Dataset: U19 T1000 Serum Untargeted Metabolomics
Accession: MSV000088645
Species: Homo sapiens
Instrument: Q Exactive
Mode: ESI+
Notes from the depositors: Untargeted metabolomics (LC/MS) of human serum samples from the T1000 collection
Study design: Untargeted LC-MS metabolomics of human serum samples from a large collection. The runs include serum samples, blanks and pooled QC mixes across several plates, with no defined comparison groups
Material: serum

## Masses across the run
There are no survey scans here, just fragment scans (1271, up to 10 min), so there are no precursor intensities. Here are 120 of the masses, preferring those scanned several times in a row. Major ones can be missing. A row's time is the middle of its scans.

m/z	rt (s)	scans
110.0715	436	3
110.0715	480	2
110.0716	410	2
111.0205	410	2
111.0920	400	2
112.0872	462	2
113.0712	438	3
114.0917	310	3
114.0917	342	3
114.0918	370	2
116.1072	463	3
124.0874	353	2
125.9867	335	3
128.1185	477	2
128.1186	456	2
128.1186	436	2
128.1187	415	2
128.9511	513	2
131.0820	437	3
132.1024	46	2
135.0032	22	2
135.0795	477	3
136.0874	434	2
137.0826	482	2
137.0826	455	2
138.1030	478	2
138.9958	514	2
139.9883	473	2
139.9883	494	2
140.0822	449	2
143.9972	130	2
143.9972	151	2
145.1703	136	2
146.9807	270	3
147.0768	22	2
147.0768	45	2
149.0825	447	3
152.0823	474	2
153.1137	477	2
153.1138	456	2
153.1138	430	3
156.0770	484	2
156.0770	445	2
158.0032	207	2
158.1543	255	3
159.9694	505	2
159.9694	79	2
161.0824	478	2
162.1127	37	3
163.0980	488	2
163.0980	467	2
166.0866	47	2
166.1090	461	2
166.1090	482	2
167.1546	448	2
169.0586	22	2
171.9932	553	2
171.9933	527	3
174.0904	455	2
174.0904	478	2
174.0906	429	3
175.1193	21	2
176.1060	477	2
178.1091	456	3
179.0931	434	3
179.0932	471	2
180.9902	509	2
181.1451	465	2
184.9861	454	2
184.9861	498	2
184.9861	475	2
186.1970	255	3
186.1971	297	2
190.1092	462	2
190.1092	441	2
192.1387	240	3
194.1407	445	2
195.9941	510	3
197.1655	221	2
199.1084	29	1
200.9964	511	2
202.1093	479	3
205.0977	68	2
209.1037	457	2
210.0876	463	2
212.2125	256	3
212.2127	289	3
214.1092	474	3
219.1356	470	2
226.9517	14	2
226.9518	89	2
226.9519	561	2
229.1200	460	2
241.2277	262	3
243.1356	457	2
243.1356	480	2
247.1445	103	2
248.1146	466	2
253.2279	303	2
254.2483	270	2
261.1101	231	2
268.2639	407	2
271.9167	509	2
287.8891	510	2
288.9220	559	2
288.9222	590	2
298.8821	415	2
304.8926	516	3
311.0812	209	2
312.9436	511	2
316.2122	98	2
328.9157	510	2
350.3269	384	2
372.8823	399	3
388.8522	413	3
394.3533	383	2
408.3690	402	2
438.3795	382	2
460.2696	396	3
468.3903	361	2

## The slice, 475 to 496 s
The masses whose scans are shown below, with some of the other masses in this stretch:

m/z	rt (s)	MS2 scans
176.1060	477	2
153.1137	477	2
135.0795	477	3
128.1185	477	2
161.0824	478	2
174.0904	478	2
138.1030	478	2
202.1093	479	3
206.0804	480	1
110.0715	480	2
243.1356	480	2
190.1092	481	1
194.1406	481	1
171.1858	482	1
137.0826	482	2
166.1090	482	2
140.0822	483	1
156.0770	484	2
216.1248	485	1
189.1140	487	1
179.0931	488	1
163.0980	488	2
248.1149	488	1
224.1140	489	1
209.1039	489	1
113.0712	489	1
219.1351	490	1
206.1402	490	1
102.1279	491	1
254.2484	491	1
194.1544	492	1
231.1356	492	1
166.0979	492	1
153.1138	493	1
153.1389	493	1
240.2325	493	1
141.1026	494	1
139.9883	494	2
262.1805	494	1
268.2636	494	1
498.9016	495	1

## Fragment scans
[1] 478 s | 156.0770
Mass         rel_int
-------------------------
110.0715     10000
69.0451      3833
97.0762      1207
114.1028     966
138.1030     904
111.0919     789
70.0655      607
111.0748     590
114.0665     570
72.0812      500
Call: Tentatively histidine, NC(Cc1c[nH]cn1)C(=O)O (C6H9N3O2, [M+H]+). Estimated probability 0.63.
Candidates for C6H9N3O2 [M+H]+, with the chance of each: histidine, NC(Cc1c[nH]cn1)C(=O)O, p=63%; other, p=37%
Assigned peaks: 69.0451: C3H5N2+ (loss of C3H5NO2); 70.0655: C4H8N+ (loss of C2H2N2O2); 72.0812: C4H10N+ (loss of C2N2O2); 97.0762: C5H9N2+ (loss of CHNO2); 110.0715: C5H8N3+ (loss of CH2O2); 114.0665: C4H8N3O+ (loss of C2H2O)

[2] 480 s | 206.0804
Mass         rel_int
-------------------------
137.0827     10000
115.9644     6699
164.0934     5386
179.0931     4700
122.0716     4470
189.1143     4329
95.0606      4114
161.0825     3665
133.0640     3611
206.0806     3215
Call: Small ions: 161.0825 C8H9N4+, 137.0827 C6H9N4+, 95.0606 C5H7N2+.

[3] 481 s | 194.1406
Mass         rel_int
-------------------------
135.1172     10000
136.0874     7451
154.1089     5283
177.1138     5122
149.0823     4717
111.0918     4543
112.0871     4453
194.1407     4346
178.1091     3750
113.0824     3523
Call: Best ion formula, uncertain: C9H16N5+. Estimated probability 0.57.
Assigned peaks: 111.0918: C6H11N2+ (loss of C3H5N3); 112.0871: C5H10N3+ (loss of C4H6N2); 113.0824: C4H9N4+ (loss of C5H7N); 136.0874: C7H10N3+ (loss of C2H6N2); 149.0823: C7H9N4+ (loss of C2H7N); 154.1089: C6H12N5+ (loss of C3H4); 178.1091: C8H12N5+ (loss of CH4); 194.1407: C9H16N5+ (precursor)

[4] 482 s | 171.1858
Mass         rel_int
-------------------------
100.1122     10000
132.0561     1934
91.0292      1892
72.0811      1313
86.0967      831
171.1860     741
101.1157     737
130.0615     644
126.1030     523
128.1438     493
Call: Likely formula C10H22N2 ([M+H]+, ion C10H23N2+). Estimated probability 0.80.
Assigned peaks: 72.0811: C4H10N+ (loss of C6H13N); 86.0967: C5H12N+ (loss of C5H11N); 100.1122: C6H14N+ (loss of C4H9N); 128.1438: C8H18N+ (loss of C2H5N); 171.1860: C10H23N2+ (precursor)

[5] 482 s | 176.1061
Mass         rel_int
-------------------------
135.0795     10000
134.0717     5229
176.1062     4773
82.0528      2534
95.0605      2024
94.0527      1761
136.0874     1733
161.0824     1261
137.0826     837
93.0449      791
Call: Small ions: 161.0824 C8H9N4+, 137.0826 C6H9N4+, 136.0874 C7H10N3+, 134.0717 C7H8N3+.

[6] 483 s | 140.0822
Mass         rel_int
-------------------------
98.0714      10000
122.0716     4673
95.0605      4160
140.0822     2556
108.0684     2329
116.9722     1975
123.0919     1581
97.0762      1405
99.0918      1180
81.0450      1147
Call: Likely formula C6H9N3O ([M+H]+, ion C6H10N3O+). Estimated probability 0.84.
Assigned peaks: 81.0450: C4H5N2+ (loss of C2H5NO); 95.0605: C5H7N2+ (loss of CH3NO); 97.0762: C5H9N2+ (loss of HNCO); 98.0714: C4H8N3+ (loss of C2H2O); 122.0716: C6H8N3+ (loss of H2O); 140.0822: C6H10N3O+ (precursor)

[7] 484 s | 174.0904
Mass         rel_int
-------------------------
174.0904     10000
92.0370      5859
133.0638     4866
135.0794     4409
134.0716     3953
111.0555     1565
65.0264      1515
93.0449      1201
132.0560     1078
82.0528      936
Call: Small ions: 134.0716 C7H8N3+, 132.0560 C7H6N3+.

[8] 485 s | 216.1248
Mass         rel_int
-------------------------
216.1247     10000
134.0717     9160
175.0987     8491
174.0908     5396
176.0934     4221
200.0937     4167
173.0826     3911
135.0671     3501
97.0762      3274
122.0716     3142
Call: Composition C11H14N5+; not identified further. A better scan would help confirm this. Estimated probability 0.98.
Assigned peaks: 97.0762: C5H9N2+ (loss of C6H5N3); 122.0716: C6H8N3+ (loss of C5H6N2); 134.0717: C7H8N3+ (loss of C4H6N2); 135.0671: C6H7N4+ (loss of C5H7N); 173.0826: C9H9N4+ (loss of C2H5N); 174.0908: C9H10N4+•; 175.0987: C9H11N4+ (loss of C2H3N); 176.0934: C8H10N5+ (loss of C3H4); 200.0937: C10H10N5+ (loss of CH4); 216.1247: C11H14N5+ (precursor)

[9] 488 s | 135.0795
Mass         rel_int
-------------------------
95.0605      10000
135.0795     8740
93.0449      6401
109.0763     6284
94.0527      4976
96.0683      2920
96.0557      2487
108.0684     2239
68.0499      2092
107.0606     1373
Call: Precursor loses HCN to 108.0684. Small ions: 107.0606 C6H7N2+, 96.0557 C4H6N3+, 95.0605 C5H7N2+, 93.0449 C5H5N2+, 68.0499 C4H6N+.

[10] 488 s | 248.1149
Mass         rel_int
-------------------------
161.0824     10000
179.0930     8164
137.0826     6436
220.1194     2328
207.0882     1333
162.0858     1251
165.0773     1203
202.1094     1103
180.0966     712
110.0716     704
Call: Best ion formula, uncertain: C11H14N5O2+. Estimated probability 0.61.
Assigned peaks: 110.0716: C5H8N3+ (loss of C6H6N2O2); 137.0826: C6H9N4+ (loss of C5H5NO2); 161.0824: C8H9N4+ (loss of C3H5NO2); 165.0773: C7H9N4O+ (loss of C4H5NO); 179.0930: C8H11N4O+ (loss of C3H3NO); 202.1094: C10H12N5+ (loss of CH2O2); 207.0882: C9H11N4O2+ (loss of C2H3N); 220.1194: C10H14N5O+ (loss of CO)

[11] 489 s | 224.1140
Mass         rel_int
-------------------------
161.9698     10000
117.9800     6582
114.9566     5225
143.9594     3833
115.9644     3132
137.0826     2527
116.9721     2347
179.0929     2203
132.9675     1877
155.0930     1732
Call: Precursor loses CH3NO to 179.0929. Small ions: 155.0930 C6H11N4O+, 137.0826 C6H9N4+.

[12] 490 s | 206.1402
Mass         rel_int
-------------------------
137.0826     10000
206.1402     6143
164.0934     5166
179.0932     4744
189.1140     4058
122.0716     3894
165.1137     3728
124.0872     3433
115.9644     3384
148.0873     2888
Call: Best ion formula, uncertain: C10H16N5+. Estimated probability 0.68.
Assigned peaks: 122.0716: C6H8N3+ (loss of C4H8N2); 124.0872: C6H10N3+ (loss of C4H6N2); 137.0826: C6H9N4+ (loss of C4H7N); 148.0873: C8H10N3+ (loss of C2H6N2); 164.0934: C7H10N5+ (loss of C3H6); 165.1137: C8H13N4+ (loss of C2H3N); 189.1140: C10H13N4+ (loss of NH3); 206.1402: C10H16N5+ (precursor)

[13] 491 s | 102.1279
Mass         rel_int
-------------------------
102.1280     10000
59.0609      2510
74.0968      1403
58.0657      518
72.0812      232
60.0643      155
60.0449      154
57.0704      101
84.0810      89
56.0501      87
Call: Composition C6H16N+; not identified further.

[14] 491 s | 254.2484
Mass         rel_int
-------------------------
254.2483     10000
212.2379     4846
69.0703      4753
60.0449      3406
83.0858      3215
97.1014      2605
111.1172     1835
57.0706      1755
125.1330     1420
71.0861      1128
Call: Likely formula C16H31NO ([M+H]+, ion C16H32NO+). Estimated probability 0.79.
Assigned peaks: 57.0706: C4H9+ (loss of C12H23NO); 60.0449: C2H6NO+ (loss of C14H26); 69.0703: C5H9+ (loss of C11H23NO); 71.0861: C5H11+ (loss of C11H21NO); 83.0858: C6H11+ (loss of C10H21NO); 97.1014: C7H13+ (loss of C9H19NO); 111.1172: C8H15+ (loss of C8H17NO); 125.1330: C9H17+ (loss of C7H15NO); 212.2379: C14H30N+ (loss of C2H2O); 254.2483: C16H32NO+ (precursor)

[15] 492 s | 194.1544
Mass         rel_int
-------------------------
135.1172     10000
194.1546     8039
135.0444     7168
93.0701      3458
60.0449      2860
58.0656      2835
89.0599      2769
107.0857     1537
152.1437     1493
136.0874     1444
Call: Likely formula C12H19NO ([M+H]+, ion C12H20NO+). A better scan would help confirm this. Estimated probability 0.83.
Assigned peaks: 58.0656: C3H8N+ (loss of C9H12O); 60.0449: C2H6NO+ (loss of C10H14); 93.0701: C7H9+ (loss of C5H11NO); 107.0857: C8H11+ (loss of C4H9NO); 135.1172: C10H15+ (loss of C2H5NO); 152.1437: C10H18N+ (loss of C2H2O); 194.1546: C12H20NO+ (precursor)

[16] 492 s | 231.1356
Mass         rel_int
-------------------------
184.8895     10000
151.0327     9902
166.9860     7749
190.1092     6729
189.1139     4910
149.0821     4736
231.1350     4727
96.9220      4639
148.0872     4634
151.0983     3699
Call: Composition C11H15N6+; not identified further. This ion alone may not settle the call.

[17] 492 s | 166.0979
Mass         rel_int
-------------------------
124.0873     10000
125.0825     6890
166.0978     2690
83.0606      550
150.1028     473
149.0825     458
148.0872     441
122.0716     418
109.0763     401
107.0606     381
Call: Likely formula C8H11N3O ([M+H]+, ion C8H12N3O+). Estimated probability 0.89.
Candidates for C8H11N3O [M+H]+, with the chance of each: N-(2,5-dimethylpyrimidin-4-yl)acetamide, CC(=O)Nc1nc(C)ncc1C (in silico), p=9%; CC(=O)Nc1cnc(C)nc1C (in silico), p=4%; CC(=O)Nc1nc(C)cnc1C (in silico), p=4%; other, p=83%
Assigned peaks: 83.0606: C4H7N2+ (loss of C4H5NO); 109.0763: C6H9N2+ (loss of C2H3NO); 122.0716: C6H8N3+ (loss of C2H4O); 124.0873: C6H10N3+ (loss of C2H2O); 148.0872: C8H10N3+ (loss of H2O); 166.0978: C8H12N3O+ (precursor)

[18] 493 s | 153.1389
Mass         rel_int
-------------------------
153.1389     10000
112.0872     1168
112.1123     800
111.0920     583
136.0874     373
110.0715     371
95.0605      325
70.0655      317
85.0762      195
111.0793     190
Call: Composition C9H17N2+; not identified further. Estimated probability 0.96.
Assigned peaks: 70.0655: C4H8N+ (loss of C5H9N); 85.0762: C4H9N2+ (loss of C5H8); 95.0605: C5H7N2+ (loss of C4H10); 111.0920: C6H11N2+ (loss of C3H6); 112.1123: C7H14N+ (loss of C2H3N); 153.1389: C9H17N2+ (precursor)

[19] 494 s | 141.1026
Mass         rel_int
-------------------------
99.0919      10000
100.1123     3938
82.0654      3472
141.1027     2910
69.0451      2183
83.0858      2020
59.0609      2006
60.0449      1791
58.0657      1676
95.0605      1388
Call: Likely formula C7H12N2O ([M+H]+, ion C7H13N2O+). Estimated probability 0.85.
Assigned peaks: 58.0657: C3H8N+ (loss of C4H5NO); 59.0609: C2H7N2+ (loss of C5H6O); 60.0449: C2H6NO+ (loss of C5H7N); 69.0451: C3H5N2+ (loss of C4H8O); 82.0654: C5H8N+ (loss of C2H5NO); 83.0858: C6H11+ (loss of CH2N2O); 95.0605: C5H7N2+ (loss of C2H6O); 99.0919: C5H11N2+ (loss of C2H2O); 141.1027: C7H13N2O+ (precursor)

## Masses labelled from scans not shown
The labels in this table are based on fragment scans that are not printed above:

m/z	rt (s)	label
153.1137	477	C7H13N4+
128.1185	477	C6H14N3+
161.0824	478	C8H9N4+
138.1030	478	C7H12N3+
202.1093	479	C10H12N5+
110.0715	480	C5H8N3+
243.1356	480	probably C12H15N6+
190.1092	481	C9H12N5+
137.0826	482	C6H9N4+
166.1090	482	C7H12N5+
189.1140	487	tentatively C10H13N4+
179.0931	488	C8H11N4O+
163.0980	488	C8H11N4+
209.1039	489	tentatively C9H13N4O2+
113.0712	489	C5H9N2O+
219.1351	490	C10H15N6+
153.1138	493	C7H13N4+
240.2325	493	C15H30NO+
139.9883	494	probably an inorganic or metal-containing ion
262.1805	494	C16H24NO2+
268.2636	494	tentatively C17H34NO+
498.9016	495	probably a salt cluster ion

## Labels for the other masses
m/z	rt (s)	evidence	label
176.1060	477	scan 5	no label
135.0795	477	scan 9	no label
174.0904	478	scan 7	no label
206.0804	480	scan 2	no label
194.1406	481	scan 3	tentatively C9H16N5+
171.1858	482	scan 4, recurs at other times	probably C10H22N2 [M+H]+ (perhaps background, or a peak's tail)
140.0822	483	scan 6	probably C6H9N3O [M+H]+
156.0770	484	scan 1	tentatively histidine, C6H9N3O2 [M+H]+
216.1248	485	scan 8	probably C11H14N5+
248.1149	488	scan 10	tentatively C11H14N5O2+
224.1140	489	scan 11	no label
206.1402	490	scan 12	tentatively C10H16N5+
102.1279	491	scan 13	probably C6H16N+
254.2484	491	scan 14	probably C16H31NO [M+H]+
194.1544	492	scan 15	probably C12H19NO [M+H]+
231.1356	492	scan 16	probably C11H15N6+
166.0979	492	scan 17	probably C8H11N3O [M+H]+
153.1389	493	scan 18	C9H17N2+
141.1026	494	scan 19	probably C7H12N2O [M+H]+